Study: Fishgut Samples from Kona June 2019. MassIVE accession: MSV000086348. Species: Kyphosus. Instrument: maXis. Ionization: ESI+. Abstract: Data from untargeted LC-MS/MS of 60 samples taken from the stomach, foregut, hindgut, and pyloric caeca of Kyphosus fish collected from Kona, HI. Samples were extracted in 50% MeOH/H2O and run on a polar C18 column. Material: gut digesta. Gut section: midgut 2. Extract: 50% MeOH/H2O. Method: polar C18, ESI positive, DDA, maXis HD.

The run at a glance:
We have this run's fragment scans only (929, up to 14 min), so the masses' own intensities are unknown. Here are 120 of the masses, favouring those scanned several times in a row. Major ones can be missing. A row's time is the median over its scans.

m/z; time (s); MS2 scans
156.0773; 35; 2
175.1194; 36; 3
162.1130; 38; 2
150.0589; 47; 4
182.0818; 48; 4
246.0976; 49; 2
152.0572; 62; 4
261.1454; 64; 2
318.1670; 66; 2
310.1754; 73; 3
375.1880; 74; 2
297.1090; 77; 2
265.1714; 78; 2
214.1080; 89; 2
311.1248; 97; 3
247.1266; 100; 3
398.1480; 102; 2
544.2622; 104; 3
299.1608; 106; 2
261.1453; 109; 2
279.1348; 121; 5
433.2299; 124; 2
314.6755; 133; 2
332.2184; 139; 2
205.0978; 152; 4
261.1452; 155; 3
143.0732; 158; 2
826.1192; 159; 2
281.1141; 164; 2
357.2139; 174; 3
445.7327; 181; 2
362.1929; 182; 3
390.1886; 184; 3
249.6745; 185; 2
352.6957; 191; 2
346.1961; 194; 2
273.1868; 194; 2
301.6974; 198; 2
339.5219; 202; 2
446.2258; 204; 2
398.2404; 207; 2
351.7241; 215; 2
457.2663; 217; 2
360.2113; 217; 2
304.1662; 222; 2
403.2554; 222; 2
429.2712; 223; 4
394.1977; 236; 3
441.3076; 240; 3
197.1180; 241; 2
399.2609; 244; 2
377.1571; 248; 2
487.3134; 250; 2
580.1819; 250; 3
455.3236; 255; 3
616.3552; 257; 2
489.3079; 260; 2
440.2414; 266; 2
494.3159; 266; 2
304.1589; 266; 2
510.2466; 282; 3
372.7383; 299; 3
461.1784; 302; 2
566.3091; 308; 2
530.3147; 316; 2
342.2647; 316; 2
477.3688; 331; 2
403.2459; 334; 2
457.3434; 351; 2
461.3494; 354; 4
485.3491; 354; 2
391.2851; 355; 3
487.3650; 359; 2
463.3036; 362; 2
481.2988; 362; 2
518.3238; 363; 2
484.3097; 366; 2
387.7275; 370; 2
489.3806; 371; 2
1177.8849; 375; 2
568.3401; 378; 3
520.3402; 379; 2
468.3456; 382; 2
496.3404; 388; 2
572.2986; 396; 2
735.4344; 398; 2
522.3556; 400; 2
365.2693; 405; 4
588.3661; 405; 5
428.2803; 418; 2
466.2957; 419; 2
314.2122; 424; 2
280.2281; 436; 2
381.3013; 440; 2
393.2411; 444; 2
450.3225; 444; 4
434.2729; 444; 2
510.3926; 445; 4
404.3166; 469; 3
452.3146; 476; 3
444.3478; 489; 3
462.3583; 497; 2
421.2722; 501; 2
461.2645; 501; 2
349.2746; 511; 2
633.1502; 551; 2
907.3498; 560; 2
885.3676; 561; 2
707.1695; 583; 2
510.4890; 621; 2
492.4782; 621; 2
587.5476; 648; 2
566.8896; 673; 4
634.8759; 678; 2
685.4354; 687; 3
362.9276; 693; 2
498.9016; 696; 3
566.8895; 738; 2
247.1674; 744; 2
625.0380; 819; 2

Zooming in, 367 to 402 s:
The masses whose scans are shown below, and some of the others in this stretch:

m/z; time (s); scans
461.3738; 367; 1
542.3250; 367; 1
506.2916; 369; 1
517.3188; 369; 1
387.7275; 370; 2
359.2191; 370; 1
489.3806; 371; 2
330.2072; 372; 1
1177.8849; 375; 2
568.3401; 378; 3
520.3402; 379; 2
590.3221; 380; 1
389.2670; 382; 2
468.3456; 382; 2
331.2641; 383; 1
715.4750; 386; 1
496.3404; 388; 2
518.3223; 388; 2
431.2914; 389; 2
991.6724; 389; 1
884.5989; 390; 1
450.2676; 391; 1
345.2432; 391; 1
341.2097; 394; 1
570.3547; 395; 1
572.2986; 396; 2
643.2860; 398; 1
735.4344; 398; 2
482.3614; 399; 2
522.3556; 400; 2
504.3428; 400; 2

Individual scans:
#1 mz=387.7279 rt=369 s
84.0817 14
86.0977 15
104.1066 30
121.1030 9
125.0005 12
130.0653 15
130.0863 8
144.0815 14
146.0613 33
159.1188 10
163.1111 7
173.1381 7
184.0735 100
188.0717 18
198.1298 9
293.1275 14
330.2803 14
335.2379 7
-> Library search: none. No formula scored well. By mass alone: 144.0815 C10H10N+, 130.0653 C9H8N+, 104.1066 C5H14NO+, 84.0817 C5H10N+.

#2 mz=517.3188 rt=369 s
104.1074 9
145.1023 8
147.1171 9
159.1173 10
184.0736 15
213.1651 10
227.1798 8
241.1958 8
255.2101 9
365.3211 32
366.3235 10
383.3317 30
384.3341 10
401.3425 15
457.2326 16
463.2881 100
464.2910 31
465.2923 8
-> C27H49O7S+; most likely C27H48O7S as [M+H]+. No structure assigned.

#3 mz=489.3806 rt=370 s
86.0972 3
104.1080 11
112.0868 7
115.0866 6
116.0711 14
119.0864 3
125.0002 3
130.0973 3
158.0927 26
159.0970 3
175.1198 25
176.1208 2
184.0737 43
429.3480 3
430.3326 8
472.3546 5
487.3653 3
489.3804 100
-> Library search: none. No formula scored well. Neutral losses: NH3 to 472.3546. By mass alone: 158.0927 C6H12N3O2+, 130.0973 C5H12N3O+, 119.0864 C9H11+, 116.0711 C5H10NO2+, 115.0866 C5H11N2O+, 112.0868 C5H10N3+, 104.1080 C5H14NO+, 86.0972 C5H12N+.

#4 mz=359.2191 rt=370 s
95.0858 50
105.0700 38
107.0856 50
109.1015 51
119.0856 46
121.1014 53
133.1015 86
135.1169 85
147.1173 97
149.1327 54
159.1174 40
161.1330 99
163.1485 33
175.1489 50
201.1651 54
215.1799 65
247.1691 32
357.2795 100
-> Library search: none. No formula scored well. By mass alone: 163.1485 C12H19+, 161.1330 C12H17+, 159.1174 C12H15+, 149.1327 C11H17+, 147.1173 C11H15+, 135.1169 C10H15+, 133.1015 C10H13+, 121.1014 C9H13+, 119.0856 C9H11+, 109.1015 C8H13+, 107.0856 C8H11+, 105.0700 C8H9+, 95.0858 C7H11+.

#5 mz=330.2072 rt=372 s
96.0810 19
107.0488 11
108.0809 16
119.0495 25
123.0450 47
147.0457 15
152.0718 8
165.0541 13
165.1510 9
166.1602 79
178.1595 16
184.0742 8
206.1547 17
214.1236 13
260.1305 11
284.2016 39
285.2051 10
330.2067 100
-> Ion formula C20H28NO3+; adduct and structure open. (p = 0.95).
Peak assignments:
- 330.2067 C20H28NO3+ precursor
- 284.2016 C19H26NO+
- 214.1236 C14H16NO+
- 206.1547 C13H20NO+
- 178.1595 C12H20N+
- 166.1602 C11H20N+
- 152.0718 C8H10NO2+
- 123.0450 C7H7O2+
- 119.0495 C8H7O+
- 108.0809 C7H10N+
- 107.0488 C7H7O+
- 96.0810 C6H10N+

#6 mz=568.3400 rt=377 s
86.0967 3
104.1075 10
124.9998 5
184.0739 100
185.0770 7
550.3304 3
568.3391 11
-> [M+H]+ of LPC 22:6, C30H50NO7P (rule-based lipid annotation).
Peak assignments:
- 568.3391 C30H51NO7P+ precursor
- 184.0739 C5H15NO4P+
- 124.9998 C2H6O4P+
- 104.1075 C5H14NO+

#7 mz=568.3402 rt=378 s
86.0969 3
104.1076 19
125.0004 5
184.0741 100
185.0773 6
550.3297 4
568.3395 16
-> Level 3: LPC 22:6 | C30H50NO7P | [M+H]+.
Peak assignments:
- 568.3395 C30H51NO7P+ precursor
- 184.0741 C5H15NO4P+
- 125.0004 C2H6O4P+
- 104.1076 C5H14NO+

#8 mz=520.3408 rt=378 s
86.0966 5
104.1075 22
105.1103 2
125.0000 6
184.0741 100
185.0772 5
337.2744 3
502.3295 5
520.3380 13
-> Lipid: LPC 18:2 (C26H50NO7P, [M+H]+).
Peak assignments:
- 520.3380 C26H51NO7P+ precursor
- 502.3295 C26H49NO6P+
- 184.0741 C5H15NO4P+
- 125.0000 C2H6O4P+
- 104.1075 C5H14NO+
- 86.0966 C5H12N+

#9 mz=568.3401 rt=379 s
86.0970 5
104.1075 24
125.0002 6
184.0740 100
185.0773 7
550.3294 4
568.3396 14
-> lysophosphatidylcholine; LPC 22:6; C30H50NO7P; [M+H]+.
Peak assignments:
- 568.3396 C30H51NO7P+ precursor
- 184.0740 C5H15NO4P+
- 125.0002 C2H6O4P+
- 104.1075 C5H14NO+
- 86.0970 C5H12N+

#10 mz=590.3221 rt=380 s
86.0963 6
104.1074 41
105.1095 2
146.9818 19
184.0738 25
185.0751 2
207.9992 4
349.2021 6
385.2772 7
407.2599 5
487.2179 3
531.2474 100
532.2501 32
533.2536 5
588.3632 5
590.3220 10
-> Appears at about the same time as scan 6, and together they fit one molecule, C30H50NO7P, as [M+H]+ there and [M+Na]+ here. A weak lead: LPC 22:6, C30H50NO7P, [M+Na]+. (p = 0.62).
Peak assignments:
- 590.3220 C30H50NNaO7P+ precursor
- 531.2474 C27H41NaO7P+
- 407.2599 C27H35O3+
- 146.9818 C2H5NaO4P+
- 104.1074 C5H14NO+
- 86.0963 C5H12N+

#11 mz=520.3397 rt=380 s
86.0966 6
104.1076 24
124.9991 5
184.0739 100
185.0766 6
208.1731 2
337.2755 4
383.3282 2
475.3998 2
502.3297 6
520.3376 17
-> Level 3: LPC 18:2 | C26H50NO7P | [M+H]+.
Peak assignments:
- 520.3376 C26H51NO7P+ precursor
- 502.3297 C26H49NO6P+
- 337.2755 C21H37O3+
- 184.0739 C5H15NO4P+
- 104.1076 C5H14NO+
- 86.0966 C5H12N+

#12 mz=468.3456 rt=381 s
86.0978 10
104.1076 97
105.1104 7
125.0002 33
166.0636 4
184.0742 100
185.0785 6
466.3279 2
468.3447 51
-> A weak lead: LPC O-15:0, C23H50NO6P, [M+H]+. (p = 0.61).
Peak assignments:
- 468.3447 C23H51NO6P+ precursor
- 184.0742 C5H15NO4P+
- 125.0002 C2H6O4P+
- 104.1076 C5H14NO+

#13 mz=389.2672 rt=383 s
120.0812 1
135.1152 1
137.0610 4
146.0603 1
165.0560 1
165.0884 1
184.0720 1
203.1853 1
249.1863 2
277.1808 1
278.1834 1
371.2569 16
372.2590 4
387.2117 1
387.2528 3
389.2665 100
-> Tentative composition C22H38NaO4+. (p = 0.65).
Peak assignments:
- 389.2665 C22H38NaO4+ precursor
- 371.2569 C22H36NaO3+
- 277.1808 C17H25O3+
- 249.1863 C16H25O2+
- 165.0560 C9H9O3+
- 137.0610 C8H9O2+

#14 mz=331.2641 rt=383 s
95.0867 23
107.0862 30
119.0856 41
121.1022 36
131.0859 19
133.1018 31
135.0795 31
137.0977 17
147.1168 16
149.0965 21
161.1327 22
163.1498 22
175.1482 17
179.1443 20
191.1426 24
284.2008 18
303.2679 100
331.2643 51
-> Ion formula C22H35O2+; adduct and structure open. (p = 1.00).
Peak assignments:
- 331.2643 C22H35O2+ precursor
- 303.2679 C21H35O+
- 179.1443 C12H19O+
- 175.1482 C13H19+
- 161.1327 C12H17+
- 149.0965 C10H13O+
- 147.1168 C11H15+
- 133.1018 C10H13+
- 131.0859 C10H11+
- 121.1022 C9H13+
- 119.0856 C9H11+
- 107.0862 C8H11+
- 95.0867 C7H11+

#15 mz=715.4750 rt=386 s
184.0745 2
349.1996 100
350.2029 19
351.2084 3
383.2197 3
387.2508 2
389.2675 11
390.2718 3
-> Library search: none. Tentative formulas, best first: C37H67N2O11+, score 0.10.

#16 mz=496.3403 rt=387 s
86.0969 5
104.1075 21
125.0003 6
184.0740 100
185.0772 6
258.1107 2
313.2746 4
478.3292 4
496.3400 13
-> Fragments are those of a lysophosphatidylcholine. Mass fits LPC 16:0, C24H50NO7P, as [M+H]+.
Peak assignments:
- 496.3400 C24H51NO7P+ precursor
- 478.3292 C24H49NO6P+
- 184.0740 C5H15NO4P+
- 125.0003 C2H6O4P+
- 104.1075 C5H14NO+
- 86.0969 C5H12N+

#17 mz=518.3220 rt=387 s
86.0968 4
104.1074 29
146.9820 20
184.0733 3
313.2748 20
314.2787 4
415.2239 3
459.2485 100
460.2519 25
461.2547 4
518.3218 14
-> Appears at about the same time as scan 16, and the two masses fit one molecule, C24H50NO7P, as [M+H]+ there and [M+Na]+ here. [M+Na]+ of C24H50NO7P. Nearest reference: LPC 16:0; the fit is partial. (lysophosphatidylcholine).
Peak assignments:
- 518.3218 C24H50NNaO7P+ precursor
- 459.2485 C21H41NaO7P+
- 415.2239 C19H37NaO6P+
- 313.2748 C19H37O3+
- 146.9820 C2H5NaO4P+
- 104.1074 C5H14NO+
- 86.0968 C5H12N+

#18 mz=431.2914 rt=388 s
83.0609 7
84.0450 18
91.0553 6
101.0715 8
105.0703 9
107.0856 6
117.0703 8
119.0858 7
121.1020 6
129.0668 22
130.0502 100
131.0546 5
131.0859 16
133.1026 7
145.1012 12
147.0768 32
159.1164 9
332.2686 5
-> C25H39N2O4+; most likely C25H38N2O4 as [M+H]+. No structure assigned. (p = 0.97). Likely class: Carboxylic acids and derivatives.
Peak assignments:
- 147.0768 C5H11N2O3+
- 145.1012 C11H13+
- 133.1026 C10H13+
- 131.0859 C10H11+
- 130.0502 C5H8NO3+
- 129.0668 C5H9N2O2+
- 121.1020 C9H13+
- 119.0858 C9H11+
- 117.0703 C9H9+
- 107.0856 C8H11+
- 105.0703 C8H9+
- 101.0715 C4H9N2O+
- 91.0553 C7H7+
- 84.0450 C4H6NO+
- 83.0609 C4H7N2+

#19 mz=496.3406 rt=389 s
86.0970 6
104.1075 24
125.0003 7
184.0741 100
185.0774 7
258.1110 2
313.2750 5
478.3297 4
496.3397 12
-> [M+H]+ of LPC 16:0, C24H50NO7P (rule-based lipid annotation).
Peak assignments:
- 496.3397 C24H51NO7P+ precursor
- 313.2750 C19H37O3+
- 184.0741 C5H15NO4P+
- 125.0003 C2H6O4P+
- 104.1075 C5H14NO+
- 86.0970 C5H12N+

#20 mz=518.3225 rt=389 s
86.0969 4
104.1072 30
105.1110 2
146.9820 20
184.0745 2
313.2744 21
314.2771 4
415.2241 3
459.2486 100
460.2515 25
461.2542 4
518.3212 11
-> Appears at about the same time as scan 16, and together they fit one molecule, C24H50NO7P, as [M+H]+ there and [M+Na]+ here. [M+Na]+ of C24H50NO7P. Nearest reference: LPC 16:0; the fit is partial. Belongs to lysophosphatidylcholine.
Peak assignments:
- 518.3212 C24H50NNaO7P+ precursor
- 459.2486 C21H41NaO7P+
- 415.2241 C19H37NaO6P+
- 313.2744 C19H37O3+
- 146.9820 C2H5NaO4P+
- 104.1072 C5H14NO+
- 86.0969 C5H12N+

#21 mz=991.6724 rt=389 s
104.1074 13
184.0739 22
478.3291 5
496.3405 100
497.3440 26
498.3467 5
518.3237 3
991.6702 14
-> Appears at about the same time as scan 16, and together they fit one molecule, C24H50NO7P, as [M+H]+ there and [2M+H]+ here. That would make the ion C48H101N2O14P2+.
Peak assignments:
- 991.6702 C48H101N2O14P2+ precursor
- 496.3405 C24H51NO7P+
- 478.3291 C24H49NO6P+
- 184.0739 C5H15NO4P+
- 104.1074 C5H14NO+

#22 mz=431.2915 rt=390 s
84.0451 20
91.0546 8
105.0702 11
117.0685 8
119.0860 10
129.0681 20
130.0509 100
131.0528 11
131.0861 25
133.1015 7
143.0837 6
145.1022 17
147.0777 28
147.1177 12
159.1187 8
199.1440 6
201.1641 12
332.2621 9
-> C25H39N2O4+; most likely C25H38N2O4 as [M+H]+. No structure assigned. (p = 0.96). Likely class: Carboxylic acids and derivatives.
Peak assignments:
- 201.1641 C15H21+
- 199.1440 C10H19N2O2+
- 147.1177 C11H15+
- 147.0777 C5H11N2O3+
- 145.1022 C11H13+
- 133.1015 C10H13+
- 131.0861 C10H11+
- 130.0509 C5H8NO3+
- 119.0860 C9H11+
- 105.0702 C8H9+
- 91.0546 C7H7+
- 84.0451 C4H6NO+

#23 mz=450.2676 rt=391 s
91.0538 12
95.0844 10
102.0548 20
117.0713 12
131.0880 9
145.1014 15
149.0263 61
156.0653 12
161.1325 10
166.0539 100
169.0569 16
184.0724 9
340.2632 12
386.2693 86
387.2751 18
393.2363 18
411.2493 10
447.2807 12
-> C25H40NO4S+; most likely C25H39NO4S as [M+H]+. No structure assigned. (p = 0.95). Likely class: Carboxylic acids and derivatives.
Peak assignments:
- 393.2363 C22H35NO3S+•
- 386.2693 C24H36NO3+
- 340.2632 C23H34NO+
- 169.0569 C8H11NOS+•
- 166.0539 C5H12NO3S+
- 161.1325 C12H17+
- 156.0653 C7H10NO3+
- 145.1014 C11H13+
- 117.0713 C9H9+
- 102.0548 C4H8NO2+
- 91.0538 C7H7+

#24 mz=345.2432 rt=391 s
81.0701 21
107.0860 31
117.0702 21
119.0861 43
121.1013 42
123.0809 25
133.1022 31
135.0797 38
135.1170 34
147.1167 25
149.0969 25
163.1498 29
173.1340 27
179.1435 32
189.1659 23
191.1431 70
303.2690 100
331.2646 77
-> Ion formula C22H33O3+; adduct and structure open. (p = 1.00).
Peak assignments:
- 191.1431 C13H19O+
- 179.1435 C12H19O+
- 173.1340 C13H17+
- 149.0969 C10H13O+
- 147.1167 C11H15+
- 135.1170 C10H15+
- 133.1022 C10H13+
- 123.0809 C8H11O+
- 121.1013 C9H13+
- 119.0861 C9H11+
- 117.0702 C9H9+
- 107.0860 C8H11+
- 81.0701 C6H9+
Ranked candidates for C22H32O3 [M+H]+:
- Metenolone acetate, CC(=O)OC1CCC2C3CCC4CC(=O)C=C(C)C4(C)C3CCC12C 41%
- Stenbolone acetate, CC(=O)OC1CCC2C3CCC4CC(=O)C(C)=CC4(C)C3CCC12C 4%
- other 55%

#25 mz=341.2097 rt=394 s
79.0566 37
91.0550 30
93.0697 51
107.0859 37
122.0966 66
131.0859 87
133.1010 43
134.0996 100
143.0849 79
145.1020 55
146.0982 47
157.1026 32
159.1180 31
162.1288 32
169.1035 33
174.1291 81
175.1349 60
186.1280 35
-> Tentative composition C20H30NaO3+.

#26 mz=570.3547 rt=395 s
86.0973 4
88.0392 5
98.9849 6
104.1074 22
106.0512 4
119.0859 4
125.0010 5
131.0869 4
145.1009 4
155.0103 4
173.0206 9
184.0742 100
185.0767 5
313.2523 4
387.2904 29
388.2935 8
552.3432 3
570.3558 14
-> LPC 22:5, C30H52NO7P, [M+H]+; lysophosphatidylcholine by its class-specific fragments.
Peak assignments:
- 570.3558 C30H53NO7P+ precursor
- 387.2904 C25H39O3+
- 313.2523 C22H33O+
- 184.0742 C5H15NO4P+
- 173.0206 C3H10O6P+
- 155.0103 C3H8O5P+
- 145.1009 C11H13+
- 125.0010 C2H6O4P+
- 119.0859 C9H11+
- 106.0512 C3H8NO3+
- 104.1074 C5H14NO+
- 98.9849 H4O4P+
- 88.0392 C3H6NO2+
- 86.0973 C5H12N+

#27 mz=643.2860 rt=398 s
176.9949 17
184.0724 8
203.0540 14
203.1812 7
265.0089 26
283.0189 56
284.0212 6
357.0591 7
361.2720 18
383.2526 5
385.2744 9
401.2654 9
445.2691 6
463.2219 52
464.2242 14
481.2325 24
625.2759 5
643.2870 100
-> A weak lead: LPI 20:4, C29H49O12P, [M+Na]+. (p = 0.56).
Peak assignments:
- 643.2870 C29H49NaO12P+ precursor
- 625.2759 C29H47NaO11P+
- 481.2325 C23H39NaO7P+
- 463.2219 C23H37NaO6P+
- 445.2691 C21H43NaO6P+
- 361.2720 C21H38NaO3+
- 357.0591 C11H18O11P+
- 283.0189 C6H13NaO9P+
- 265.0089 C6H11NaO8P+
- 203.1812 C15H23+
- 203.0540 C6H12NaO6+

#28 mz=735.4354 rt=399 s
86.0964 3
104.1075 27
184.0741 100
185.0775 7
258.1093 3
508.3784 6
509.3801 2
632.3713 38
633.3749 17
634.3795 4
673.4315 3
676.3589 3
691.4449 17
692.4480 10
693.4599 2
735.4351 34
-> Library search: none. No formula scored well. Neutral losses: CO2 to 691.4449. By mass alone: 104.1075 C5H14NO+.

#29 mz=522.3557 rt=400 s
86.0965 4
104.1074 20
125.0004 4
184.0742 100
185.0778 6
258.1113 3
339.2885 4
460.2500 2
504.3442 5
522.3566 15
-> lysophosphatidylcholine; LPC 18:1; C26H52NO7P; [M+H]+.
Peak assignments:
- 522.3566 C26H53NO7P+ precursor
- 504.3442 C26H51NO6P+
- 184.0742 C5H15NO4P+
- 125.0004 C2H6O4P+
- 104.1074 C5H14NO+

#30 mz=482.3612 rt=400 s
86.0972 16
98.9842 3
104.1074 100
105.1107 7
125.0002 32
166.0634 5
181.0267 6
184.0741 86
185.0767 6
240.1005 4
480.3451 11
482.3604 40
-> [M+H]+ of LPC O-16:0, C24H52NO6P; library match, given at the level the spectrum supports. Compound class: ether lysophosphatidylcholine.
Peak assignments:
- 482.3604 C24H53NO6P+ precursor
- 184.0741 C5H15NO4P+
- 166.0634 C5H13NO3P+
- 125.0002 C2H6O4P+
- 104.1074 C5H14NO+
- 98.9842 H4O4P+
- 86.0972 C5H12N+

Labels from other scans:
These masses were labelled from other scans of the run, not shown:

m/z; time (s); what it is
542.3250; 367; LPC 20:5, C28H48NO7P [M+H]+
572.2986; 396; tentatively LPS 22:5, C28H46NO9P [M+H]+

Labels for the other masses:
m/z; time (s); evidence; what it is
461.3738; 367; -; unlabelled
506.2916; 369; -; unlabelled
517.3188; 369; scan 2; probably C27H48O7S [M+H]+
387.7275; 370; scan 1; unlabelled
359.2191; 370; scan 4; unlabelled
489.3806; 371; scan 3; unlabelled
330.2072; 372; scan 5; C20H28NO3+
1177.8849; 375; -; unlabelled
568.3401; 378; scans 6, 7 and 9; LPC 22:6, C30H50NO7P [M+H]+
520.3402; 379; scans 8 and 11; LPC 18:2, C26H50NO7P [M+H]+
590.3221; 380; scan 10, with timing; probably [M+Na]+ of the molecule that gives 568.3401 (LPC 22:6)
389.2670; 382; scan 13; tentatively C22H38NaO4+
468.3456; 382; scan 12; tentatively LPC O-15:0, C23H50NO6P [M+H]+
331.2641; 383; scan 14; C22H35O2+
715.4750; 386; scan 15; unlabelled
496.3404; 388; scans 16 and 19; LPC 16:0, C24H50NO7P [M+H]+
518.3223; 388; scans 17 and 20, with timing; probably [M+Na]+ of the molecule that gives 496.3404 (LPC 16:0)
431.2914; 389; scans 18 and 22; probably C25H38N2O4 [M+H]+
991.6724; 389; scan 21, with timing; probably [2M+H]+ of the molecule that gives 496.3404 (LPC 16:0)
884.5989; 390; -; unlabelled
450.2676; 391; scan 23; probably C25H39NO4S [M+H]+
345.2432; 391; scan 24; C22H33O3+
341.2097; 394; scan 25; tentatively C20H30NaO3+
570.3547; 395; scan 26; LPC 22:5, C30H52NO7P [M+H]+
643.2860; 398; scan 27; tentatively LPI 20:4, C29H49O12P [M+Na]+
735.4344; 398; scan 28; unlabelled
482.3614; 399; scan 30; putatively LPC O-16:0, C24H52NO6P [M+H]+
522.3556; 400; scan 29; LPC 18:1, C26H52NO7P [M+H]+
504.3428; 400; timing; probably [M+Na]+ of the molecule that gives 482.3614 (putatively LPC O-16:0)

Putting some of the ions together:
- At 378 s, 2 masses probably come from one molecule, LPC 22:6 (C30H50NO7P): 568.3401 [M+H]+ and 590.3221 [M+Na]+.
- At 388 s, 3 masses probably come from one molecule, LPC 16:0 (C24H50NO7P): 496.3404 [M+H]+, 518.3223 [M+Na]+ and 991.6724 [2M+H]+.
- At 399 s, 2 masses probably come from one molecule, putatively LPC O-16:0 (C24H52NO6P): 482.3614 [M+H]+ and 504.3428 [M+Na]+.